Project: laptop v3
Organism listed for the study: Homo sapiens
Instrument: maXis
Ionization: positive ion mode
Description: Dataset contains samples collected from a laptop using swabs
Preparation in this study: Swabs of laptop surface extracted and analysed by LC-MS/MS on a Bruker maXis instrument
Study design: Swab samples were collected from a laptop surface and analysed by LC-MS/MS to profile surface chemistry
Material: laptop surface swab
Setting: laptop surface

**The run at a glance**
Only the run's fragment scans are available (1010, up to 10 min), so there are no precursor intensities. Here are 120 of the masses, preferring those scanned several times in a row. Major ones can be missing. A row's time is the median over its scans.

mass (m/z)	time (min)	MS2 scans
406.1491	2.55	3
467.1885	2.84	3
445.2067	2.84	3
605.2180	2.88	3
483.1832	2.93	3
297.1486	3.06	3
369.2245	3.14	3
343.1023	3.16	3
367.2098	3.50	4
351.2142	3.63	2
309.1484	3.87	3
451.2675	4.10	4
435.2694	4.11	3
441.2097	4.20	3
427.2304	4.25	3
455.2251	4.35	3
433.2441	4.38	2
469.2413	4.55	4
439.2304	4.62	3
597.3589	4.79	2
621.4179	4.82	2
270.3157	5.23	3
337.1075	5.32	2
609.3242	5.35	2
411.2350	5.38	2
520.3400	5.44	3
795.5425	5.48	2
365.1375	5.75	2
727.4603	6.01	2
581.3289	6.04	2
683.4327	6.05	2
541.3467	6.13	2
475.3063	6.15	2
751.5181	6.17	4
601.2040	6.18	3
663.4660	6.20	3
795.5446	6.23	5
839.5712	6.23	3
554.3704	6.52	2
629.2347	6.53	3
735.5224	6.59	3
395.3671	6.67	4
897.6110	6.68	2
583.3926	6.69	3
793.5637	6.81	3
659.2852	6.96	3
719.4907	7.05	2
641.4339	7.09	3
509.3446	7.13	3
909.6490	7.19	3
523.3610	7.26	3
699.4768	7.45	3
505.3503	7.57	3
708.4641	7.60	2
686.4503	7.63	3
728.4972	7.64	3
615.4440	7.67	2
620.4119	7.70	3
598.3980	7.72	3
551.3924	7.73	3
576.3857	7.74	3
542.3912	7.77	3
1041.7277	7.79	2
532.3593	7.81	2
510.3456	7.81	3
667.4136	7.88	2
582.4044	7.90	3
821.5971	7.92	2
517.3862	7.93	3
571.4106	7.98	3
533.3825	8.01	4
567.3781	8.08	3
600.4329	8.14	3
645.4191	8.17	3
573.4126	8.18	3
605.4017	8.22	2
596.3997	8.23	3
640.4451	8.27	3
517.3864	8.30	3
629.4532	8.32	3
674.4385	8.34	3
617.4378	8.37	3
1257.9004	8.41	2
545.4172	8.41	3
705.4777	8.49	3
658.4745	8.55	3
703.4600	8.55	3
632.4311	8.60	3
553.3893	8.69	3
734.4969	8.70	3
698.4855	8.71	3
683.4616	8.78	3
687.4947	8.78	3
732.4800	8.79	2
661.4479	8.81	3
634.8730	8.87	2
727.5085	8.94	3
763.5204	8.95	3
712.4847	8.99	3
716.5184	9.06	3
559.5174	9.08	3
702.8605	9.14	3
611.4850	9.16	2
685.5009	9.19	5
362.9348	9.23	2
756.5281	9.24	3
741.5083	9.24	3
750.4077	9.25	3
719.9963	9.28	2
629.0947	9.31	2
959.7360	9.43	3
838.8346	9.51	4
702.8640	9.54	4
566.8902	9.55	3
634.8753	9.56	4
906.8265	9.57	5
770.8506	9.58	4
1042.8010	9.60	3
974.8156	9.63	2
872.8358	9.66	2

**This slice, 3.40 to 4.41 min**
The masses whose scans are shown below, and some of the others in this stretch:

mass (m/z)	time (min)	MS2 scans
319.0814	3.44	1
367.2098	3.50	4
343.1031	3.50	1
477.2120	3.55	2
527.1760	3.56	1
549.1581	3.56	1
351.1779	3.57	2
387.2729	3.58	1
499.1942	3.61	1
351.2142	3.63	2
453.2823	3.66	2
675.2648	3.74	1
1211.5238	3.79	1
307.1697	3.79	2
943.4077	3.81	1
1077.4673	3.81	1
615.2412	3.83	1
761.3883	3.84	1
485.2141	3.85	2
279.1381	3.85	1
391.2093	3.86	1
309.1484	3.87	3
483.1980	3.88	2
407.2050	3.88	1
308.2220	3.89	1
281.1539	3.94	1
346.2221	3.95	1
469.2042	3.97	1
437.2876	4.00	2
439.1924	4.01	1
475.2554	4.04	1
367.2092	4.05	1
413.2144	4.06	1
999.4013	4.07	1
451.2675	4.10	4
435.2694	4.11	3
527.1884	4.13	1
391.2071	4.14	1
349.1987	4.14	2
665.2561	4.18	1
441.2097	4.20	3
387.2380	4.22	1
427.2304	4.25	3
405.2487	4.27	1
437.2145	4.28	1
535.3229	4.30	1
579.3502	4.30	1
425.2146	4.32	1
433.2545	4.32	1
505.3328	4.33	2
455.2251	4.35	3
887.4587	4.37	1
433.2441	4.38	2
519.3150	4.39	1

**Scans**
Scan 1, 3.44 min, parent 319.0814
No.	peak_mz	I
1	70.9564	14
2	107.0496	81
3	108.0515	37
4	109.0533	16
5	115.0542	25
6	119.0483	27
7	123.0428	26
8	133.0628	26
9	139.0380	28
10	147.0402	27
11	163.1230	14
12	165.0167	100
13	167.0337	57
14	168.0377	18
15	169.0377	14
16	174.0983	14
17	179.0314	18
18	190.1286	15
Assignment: Likely formula C16H14O7 ([M+H]+, ion C16H15O7+). Much of the strong signal is not assigned to this ion.

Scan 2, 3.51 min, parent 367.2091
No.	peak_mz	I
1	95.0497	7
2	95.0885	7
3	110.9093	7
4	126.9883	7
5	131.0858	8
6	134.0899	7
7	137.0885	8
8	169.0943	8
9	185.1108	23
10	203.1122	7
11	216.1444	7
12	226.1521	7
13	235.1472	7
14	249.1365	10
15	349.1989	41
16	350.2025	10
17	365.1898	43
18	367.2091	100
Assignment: Tentative composition C18H32NaO6+. A better scan would help confirm this.

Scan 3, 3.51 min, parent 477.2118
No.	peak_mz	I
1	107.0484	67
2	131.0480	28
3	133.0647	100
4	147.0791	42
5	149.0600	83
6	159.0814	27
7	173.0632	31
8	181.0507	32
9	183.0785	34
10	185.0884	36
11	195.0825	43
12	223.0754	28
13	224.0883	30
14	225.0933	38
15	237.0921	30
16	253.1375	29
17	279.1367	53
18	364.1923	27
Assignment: Tentative composition C25H33O9+. A better scan would help confirm this.

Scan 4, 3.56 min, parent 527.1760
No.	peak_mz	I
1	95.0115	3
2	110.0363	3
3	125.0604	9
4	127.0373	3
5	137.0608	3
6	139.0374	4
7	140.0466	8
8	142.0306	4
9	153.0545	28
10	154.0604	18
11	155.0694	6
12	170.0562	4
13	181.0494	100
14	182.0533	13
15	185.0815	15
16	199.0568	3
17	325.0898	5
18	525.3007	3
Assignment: Tentatively COc1cc(C(=O)OCC2OC(Oc3cc(OC)c(OC)c(OC)c3)C(O)C(O)C2O)cc(OC)c1O or a related isomer (C24H30O13, [M+H]+). Class: Tannins.
Peaks:
325.0898 C15H17O8+
185.0815 C9H13O4+
181.0494 C9H9O4+
155.0694 C8H11O3+
153.0545 C8H9O3+
125.0604 C7H9O2+
Chance of each structure for C24H30O13 [M+H]+:
COc1cc(C(=O)OCC2OC(Oc3cc(OC)c(OC)c(OC)c3)C(O)C(O)C2O)cc(OC)c1O: 0.12
COc1cc(OC)c(OC2OC(COC(=O)c3cc(OC)c(O)c(OC)c3)C(O)C(O)C2O)c(OC)c1 (in silico): 0.04
not listed: 0.84

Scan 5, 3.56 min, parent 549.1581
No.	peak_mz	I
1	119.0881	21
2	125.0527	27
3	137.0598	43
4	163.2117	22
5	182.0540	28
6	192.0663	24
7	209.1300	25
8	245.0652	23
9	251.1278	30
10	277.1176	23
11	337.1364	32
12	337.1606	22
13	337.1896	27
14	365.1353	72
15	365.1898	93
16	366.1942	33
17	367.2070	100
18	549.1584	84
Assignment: Elutes with scan 4, and the two masses fit one molecule, C24H30O13, as [M+H]+ there and [M+Na]+ here. So this ion is probably C24H30NaO13+.

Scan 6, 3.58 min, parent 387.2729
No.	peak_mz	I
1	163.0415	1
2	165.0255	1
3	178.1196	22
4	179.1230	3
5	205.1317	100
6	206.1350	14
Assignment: Composition C20H36N4NaO2+; not identified further.
Peaks:
205.1317 C10H18N2NaO+
178.1196 C9H17NNaO+

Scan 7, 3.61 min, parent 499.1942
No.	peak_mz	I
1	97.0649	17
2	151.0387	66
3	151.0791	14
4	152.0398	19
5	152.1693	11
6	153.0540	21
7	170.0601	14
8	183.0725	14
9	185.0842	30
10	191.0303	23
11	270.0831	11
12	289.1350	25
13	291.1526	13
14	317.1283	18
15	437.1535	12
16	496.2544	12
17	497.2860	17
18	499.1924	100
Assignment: Tentative composition C25H32NaO9+. Another ion of the same compound would help confirm this.

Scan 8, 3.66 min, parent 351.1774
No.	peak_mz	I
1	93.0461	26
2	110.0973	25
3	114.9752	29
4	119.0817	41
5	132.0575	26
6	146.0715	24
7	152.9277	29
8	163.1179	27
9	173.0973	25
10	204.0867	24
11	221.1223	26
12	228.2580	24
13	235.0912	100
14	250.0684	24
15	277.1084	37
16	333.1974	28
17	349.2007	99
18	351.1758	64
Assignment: Tentative composition C17H28NaO6+. A better scan would help confirm this.

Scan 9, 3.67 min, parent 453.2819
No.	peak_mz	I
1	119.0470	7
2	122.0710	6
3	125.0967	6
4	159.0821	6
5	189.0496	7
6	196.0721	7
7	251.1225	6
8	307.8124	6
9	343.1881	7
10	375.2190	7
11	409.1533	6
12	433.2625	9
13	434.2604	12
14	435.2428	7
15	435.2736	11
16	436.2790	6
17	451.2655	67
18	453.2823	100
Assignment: Small ions: 125.0967 C8H13O+.

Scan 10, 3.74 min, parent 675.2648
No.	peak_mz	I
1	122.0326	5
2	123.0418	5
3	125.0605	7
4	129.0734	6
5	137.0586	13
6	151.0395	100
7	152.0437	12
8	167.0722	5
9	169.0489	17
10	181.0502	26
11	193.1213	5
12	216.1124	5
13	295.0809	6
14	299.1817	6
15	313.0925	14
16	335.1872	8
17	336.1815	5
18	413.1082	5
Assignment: Likely formula C34H42O14 ([M+H]+, ion C34H43O14+). Class: Lignan glycosides.
Peaks:
413.1082 C18H21O11+
335.1872 C19H27O5+
313.0925 C14H17O8+
295.0809 C14H15O7+
193.1213 C12H17O2+
181.0502 C9H9O4+
169.0489 C8H9O4+
151.0395 C8H7O3+
137.0586 C8H9O2+
125.0605 C7H9O2+
Chance of each structure for C34H42O14 [M+H]+:
COc1cc(CC(CO)C(CO)Cc2ccc(OC3OC(COC(=O)c4ccc(O)c(OC)c4)C(O)C(O)C3O)c(OC)c2)ccc1O: 0.42
not listed: 0.58

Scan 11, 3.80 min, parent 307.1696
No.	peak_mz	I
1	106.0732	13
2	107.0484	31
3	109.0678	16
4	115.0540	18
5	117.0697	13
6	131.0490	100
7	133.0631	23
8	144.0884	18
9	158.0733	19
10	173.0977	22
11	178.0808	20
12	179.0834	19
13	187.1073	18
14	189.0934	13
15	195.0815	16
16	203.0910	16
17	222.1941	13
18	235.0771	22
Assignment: Tentative composition C21H23O2+. Much of the strong signal is not assigned to this ion.

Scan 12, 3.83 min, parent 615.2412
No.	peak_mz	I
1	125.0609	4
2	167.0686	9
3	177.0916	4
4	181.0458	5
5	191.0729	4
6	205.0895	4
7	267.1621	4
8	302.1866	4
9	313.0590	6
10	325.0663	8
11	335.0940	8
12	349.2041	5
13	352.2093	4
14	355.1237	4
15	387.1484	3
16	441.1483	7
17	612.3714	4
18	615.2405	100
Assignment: Tentative composition C30H40NaO12+.

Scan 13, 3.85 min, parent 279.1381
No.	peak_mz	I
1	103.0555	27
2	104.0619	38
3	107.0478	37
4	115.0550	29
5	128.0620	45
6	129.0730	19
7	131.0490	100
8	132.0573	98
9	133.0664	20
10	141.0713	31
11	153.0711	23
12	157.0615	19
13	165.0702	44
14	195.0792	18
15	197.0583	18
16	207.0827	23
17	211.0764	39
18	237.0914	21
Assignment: Tentative composition C19H19O2+.

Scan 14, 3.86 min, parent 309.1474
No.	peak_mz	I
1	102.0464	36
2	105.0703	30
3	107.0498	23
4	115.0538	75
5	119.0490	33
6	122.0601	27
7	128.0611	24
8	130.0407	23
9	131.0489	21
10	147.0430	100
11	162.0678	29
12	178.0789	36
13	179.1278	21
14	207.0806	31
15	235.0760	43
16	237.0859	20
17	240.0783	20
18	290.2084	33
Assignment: Composition C20H21O3+; not identified further.
Peaks:
240.0783 C15H12O3+•
235.0760 C16H11O2+
207.0806 C15H11O+
162.0678 C10H10O2+•
147.0430 C9H7O2+
131.0489 C9H7O+
130.0407 C9H6O+•
128.0611 C10H8+•
119.0490 C8H7O+
115.0538 C9H7+
107.0498 C7H7O+
105.0703 C8H9+
102.0464 C8H6+•

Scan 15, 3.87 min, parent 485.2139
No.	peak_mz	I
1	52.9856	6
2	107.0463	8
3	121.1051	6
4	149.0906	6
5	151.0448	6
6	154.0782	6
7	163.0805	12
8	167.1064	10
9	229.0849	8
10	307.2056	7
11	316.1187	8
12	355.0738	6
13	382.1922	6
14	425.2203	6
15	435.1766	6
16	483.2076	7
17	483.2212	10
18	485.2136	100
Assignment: Tentative composition C25H34NaO8+. Another ion of the same compound would help confirm this.

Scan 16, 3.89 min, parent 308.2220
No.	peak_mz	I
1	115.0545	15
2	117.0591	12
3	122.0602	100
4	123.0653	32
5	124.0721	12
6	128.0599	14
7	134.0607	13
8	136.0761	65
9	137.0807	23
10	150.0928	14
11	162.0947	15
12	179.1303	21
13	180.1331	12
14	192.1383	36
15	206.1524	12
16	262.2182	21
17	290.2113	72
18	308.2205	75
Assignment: Likely formula C18H29NO3 ([M+H]+, ion C18H30NO3+). Class: Pyridines and derivatives.
Peaks:
308.2205 C18H30NO3+ (precursor)
290.2113 C18H28NO2+
192.1383 C12H18NO+
179.1303 C11H17NO+•
136.0761 C8H10NO+
134.0607 C8H8NO+
122.0602 C7H8NO+
115.0545 C9H7+

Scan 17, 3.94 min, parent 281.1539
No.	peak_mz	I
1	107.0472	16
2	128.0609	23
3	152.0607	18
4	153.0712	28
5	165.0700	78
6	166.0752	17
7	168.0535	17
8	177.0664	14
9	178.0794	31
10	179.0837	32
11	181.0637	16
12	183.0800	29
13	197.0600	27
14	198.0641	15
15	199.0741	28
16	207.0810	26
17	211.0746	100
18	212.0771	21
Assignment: Tentative composition C19H21O2+. A better scan would help confirm this.
Peaks:
211.0746 C14H11O2+
207.0810 C15H11O+
199.0741 C13H11O2+
197.0600 C13H9O2+
183.0800 C13H11O+
181.0637 C13H9O+
165.0700 C13H9+
128.0609 C10H8+•

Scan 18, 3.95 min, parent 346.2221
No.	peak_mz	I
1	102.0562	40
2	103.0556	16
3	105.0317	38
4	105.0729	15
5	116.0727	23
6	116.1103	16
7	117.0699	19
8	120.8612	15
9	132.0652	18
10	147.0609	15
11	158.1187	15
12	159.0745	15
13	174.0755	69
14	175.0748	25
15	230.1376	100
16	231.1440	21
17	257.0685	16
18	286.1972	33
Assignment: Tentative composition C17H32NO6+. Much of the strong signal is not assigned to this ion.

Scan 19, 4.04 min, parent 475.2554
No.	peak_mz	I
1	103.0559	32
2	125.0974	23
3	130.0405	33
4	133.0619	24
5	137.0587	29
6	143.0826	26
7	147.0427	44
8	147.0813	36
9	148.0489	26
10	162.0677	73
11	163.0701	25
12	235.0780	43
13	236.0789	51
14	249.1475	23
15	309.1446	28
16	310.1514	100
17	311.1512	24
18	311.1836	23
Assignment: No annotation.

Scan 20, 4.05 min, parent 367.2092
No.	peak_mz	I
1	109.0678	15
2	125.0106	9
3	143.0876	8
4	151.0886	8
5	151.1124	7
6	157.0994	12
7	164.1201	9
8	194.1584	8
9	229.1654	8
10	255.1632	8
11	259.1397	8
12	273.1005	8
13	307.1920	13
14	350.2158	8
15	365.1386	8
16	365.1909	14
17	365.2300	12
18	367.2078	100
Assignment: Tentative composition C18H32NaO6+.

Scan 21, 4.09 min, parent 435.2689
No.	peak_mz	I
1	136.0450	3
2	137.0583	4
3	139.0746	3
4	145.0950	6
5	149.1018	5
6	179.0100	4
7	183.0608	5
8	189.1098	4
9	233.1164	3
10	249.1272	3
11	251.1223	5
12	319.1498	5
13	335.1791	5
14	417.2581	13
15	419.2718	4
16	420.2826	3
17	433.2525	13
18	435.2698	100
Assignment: Neutral losses: H2O to 417.2581.

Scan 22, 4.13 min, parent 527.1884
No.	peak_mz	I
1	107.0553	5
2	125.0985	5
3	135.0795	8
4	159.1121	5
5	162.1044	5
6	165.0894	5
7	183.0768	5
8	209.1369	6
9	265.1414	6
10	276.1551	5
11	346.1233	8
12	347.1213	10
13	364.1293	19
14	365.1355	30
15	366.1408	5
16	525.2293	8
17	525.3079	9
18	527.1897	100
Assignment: Tentative composition C26H32NaO10+.
Peaks:
527.1897 C26H32NaO10+ (precursor)
365.1355 C20H22NaO5+
364.1293 C20H21NaO5+•
265.1414 C13H22NaO4+
209.1369 C9H21O5+
183.0768 C11H12NaO+
165.0894 C8H14NaO2+
162.1044 C11H14O+•
135.0795 C9H11O+

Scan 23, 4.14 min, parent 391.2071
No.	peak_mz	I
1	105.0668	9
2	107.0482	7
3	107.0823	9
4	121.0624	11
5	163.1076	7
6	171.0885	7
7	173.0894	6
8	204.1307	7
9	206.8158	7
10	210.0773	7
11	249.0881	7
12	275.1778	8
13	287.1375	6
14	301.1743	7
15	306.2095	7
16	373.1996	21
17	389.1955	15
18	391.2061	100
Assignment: Tentative composition C20H32NaO6+. A better scan would help confirm this.

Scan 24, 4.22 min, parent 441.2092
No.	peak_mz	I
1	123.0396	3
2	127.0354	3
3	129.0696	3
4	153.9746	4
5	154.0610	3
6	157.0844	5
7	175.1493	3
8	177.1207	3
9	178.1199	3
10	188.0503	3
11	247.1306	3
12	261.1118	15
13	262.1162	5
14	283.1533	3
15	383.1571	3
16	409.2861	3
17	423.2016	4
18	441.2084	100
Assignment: Tentative composition C20H34NaO9+. Another ion of the same compound would help confirm this.

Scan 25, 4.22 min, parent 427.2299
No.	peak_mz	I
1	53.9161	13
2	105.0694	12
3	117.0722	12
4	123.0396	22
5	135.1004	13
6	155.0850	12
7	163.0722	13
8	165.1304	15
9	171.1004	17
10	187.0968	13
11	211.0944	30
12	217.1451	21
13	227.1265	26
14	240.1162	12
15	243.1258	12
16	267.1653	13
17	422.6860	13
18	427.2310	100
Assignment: Tentative composition C20H36NaO8+. Another ion of the same compound would help confirm this.

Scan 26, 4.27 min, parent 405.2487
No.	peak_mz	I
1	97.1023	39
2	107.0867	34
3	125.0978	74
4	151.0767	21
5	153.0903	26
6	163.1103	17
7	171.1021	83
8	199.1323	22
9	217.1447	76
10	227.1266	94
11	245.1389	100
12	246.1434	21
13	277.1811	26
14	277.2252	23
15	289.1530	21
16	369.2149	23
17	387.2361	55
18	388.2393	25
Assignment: Likely formula C20H36O8 ([M+H]+, ion C20H37O8+).

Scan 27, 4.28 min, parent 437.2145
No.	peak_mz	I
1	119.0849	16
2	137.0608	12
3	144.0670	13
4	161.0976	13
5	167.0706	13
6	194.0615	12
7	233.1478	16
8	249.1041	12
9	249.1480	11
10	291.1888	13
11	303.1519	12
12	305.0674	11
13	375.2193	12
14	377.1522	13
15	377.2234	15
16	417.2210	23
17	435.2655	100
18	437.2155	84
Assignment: Tentative composition C21H34NaO8+. Another ion of the same compound would help confirm this. Much of the strong signal is not assigned to this ion.

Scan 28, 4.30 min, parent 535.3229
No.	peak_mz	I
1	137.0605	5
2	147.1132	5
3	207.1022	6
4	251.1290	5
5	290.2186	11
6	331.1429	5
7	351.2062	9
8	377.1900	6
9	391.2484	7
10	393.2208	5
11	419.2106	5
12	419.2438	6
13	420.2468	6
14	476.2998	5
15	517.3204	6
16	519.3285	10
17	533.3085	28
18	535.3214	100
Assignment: Small ions: 137.0605 C8H9O2+. Candidate ion formulas, none certain: C25H47N2O10+, score 0.14.

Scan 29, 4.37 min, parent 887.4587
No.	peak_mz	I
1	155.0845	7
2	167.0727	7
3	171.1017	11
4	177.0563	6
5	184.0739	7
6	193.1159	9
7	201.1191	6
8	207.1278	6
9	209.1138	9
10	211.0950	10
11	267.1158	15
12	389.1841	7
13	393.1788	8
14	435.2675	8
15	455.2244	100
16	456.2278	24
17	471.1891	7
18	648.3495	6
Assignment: Tentative composition C42H72NaO18+.
Peaks:
209.1138 C10H18NaO3+
171.1017 C9H15O3+
155.0845 C12H11+

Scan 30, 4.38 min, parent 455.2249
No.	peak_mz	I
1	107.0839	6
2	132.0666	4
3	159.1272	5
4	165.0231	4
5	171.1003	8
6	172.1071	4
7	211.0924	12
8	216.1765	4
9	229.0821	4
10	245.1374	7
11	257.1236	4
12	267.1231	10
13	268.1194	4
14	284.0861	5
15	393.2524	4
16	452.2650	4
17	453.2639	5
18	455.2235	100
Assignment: Tentative composition C21H36NaO9+.

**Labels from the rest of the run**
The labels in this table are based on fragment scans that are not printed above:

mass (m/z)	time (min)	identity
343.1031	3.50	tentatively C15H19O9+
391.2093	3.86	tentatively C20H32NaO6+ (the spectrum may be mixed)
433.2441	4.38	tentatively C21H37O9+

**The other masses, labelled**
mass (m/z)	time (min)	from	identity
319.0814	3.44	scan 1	probably C16H14O7 [M+H]+ (the spectrum may be mixed)
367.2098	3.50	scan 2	tentatively C18H32NaO6+
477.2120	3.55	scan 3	tentatively C25H33O9+
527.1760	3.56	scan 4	tentatively COc1cc(C(=O)OCC2OC(Oc3cc(OC)c(OC)c(OC)c3)C(O)C(O)C2O)cc(OC)c1O or an isomer, C24H30O13 [M+H]+
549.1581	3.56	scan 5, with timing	probably [M+Na]+ of the molecule that gives 527.1760 (C24H30O13)
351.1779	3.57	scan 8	tentatively C17H28NaO6+
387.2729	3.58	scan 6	C20H36N4NaO2+
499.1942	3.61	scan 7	tentatively C25H32NaO9+
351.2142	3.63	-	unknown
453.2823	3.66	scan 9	unknown
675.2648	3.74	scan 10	probably C34H42O14 [M+H]+
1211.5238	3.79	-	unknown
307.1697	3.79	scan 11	tentatively C21H23O2+ (the spectrum may be mixed)
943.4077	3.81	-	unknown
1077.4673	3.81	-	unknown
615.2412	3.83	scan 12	tentatively C30H40NaO12+
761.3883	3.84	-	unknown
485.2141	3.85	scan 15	tentatively C25H34NaO8+
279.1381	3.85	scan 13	tentatively C19H19O2+
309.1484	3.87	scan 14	C20H21O3+
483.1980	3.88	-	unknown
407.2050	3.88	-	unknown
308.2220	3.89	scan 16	probably C18H29NO3 [M+H]+
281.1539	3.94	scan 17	tentatively C19H21O2+
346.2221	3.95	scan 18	tentatively C17H32NO6+ (the spectrum may be mixed)
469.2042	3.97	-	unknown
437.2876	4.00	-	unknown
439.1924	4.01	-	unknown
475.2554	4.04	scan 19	unknown
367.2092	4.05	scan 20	tentatively C18H32NaO6+
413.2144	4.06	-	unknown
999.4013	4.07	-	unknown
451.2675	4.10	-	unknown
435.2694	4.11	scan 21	unknown
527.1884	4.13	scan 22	tentatively C26H32NaO10+
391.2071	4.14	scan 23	tentatively C20H32NaO6+
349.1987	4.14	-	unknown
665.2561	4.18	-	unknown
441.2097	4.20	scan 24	tentatively C20H34NaO9+
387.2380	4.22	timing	probably [M+H-H2O]+ of the molecule that gives 405.2487 (C20H36O8)
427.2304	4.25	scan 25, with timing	probably [M+Na]+ of the molecule that gives 405.2487 (C20H36O8)
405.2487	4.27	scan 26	probably C20H36O8 [M+H]+
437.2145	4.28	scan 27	tentatively C21H34NaO8+ (the spectrum may be mixed)
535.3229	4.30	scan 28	unknown
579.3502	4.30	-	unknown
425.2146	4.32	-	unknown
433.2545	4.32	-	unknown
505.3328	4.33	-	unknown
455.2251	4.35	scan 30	tentatively C21H36NaO9+
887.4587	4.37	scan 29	tentatively C42H72NaO18+
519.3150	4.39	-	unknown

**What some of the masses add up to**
- At 3.56 min, 2 masses probably come from one molecule, tentatively COc1cc(C(=O)OCC2OC(Oc3cc(OC)c(OC)c(OC)c3)C(O)C(O)C2O)cc(OC)c1O or an isomer (C24H30O13): 527.1760 [M+H]+ and 549.1581 [M+Na]+.
- At 4.27 min, 3 masses probably come from one molecule, C20H36O8: 405.2487 [M+H]+, 427.2304 [M+Na]+ and 387.2380 [M+H-H2O]+.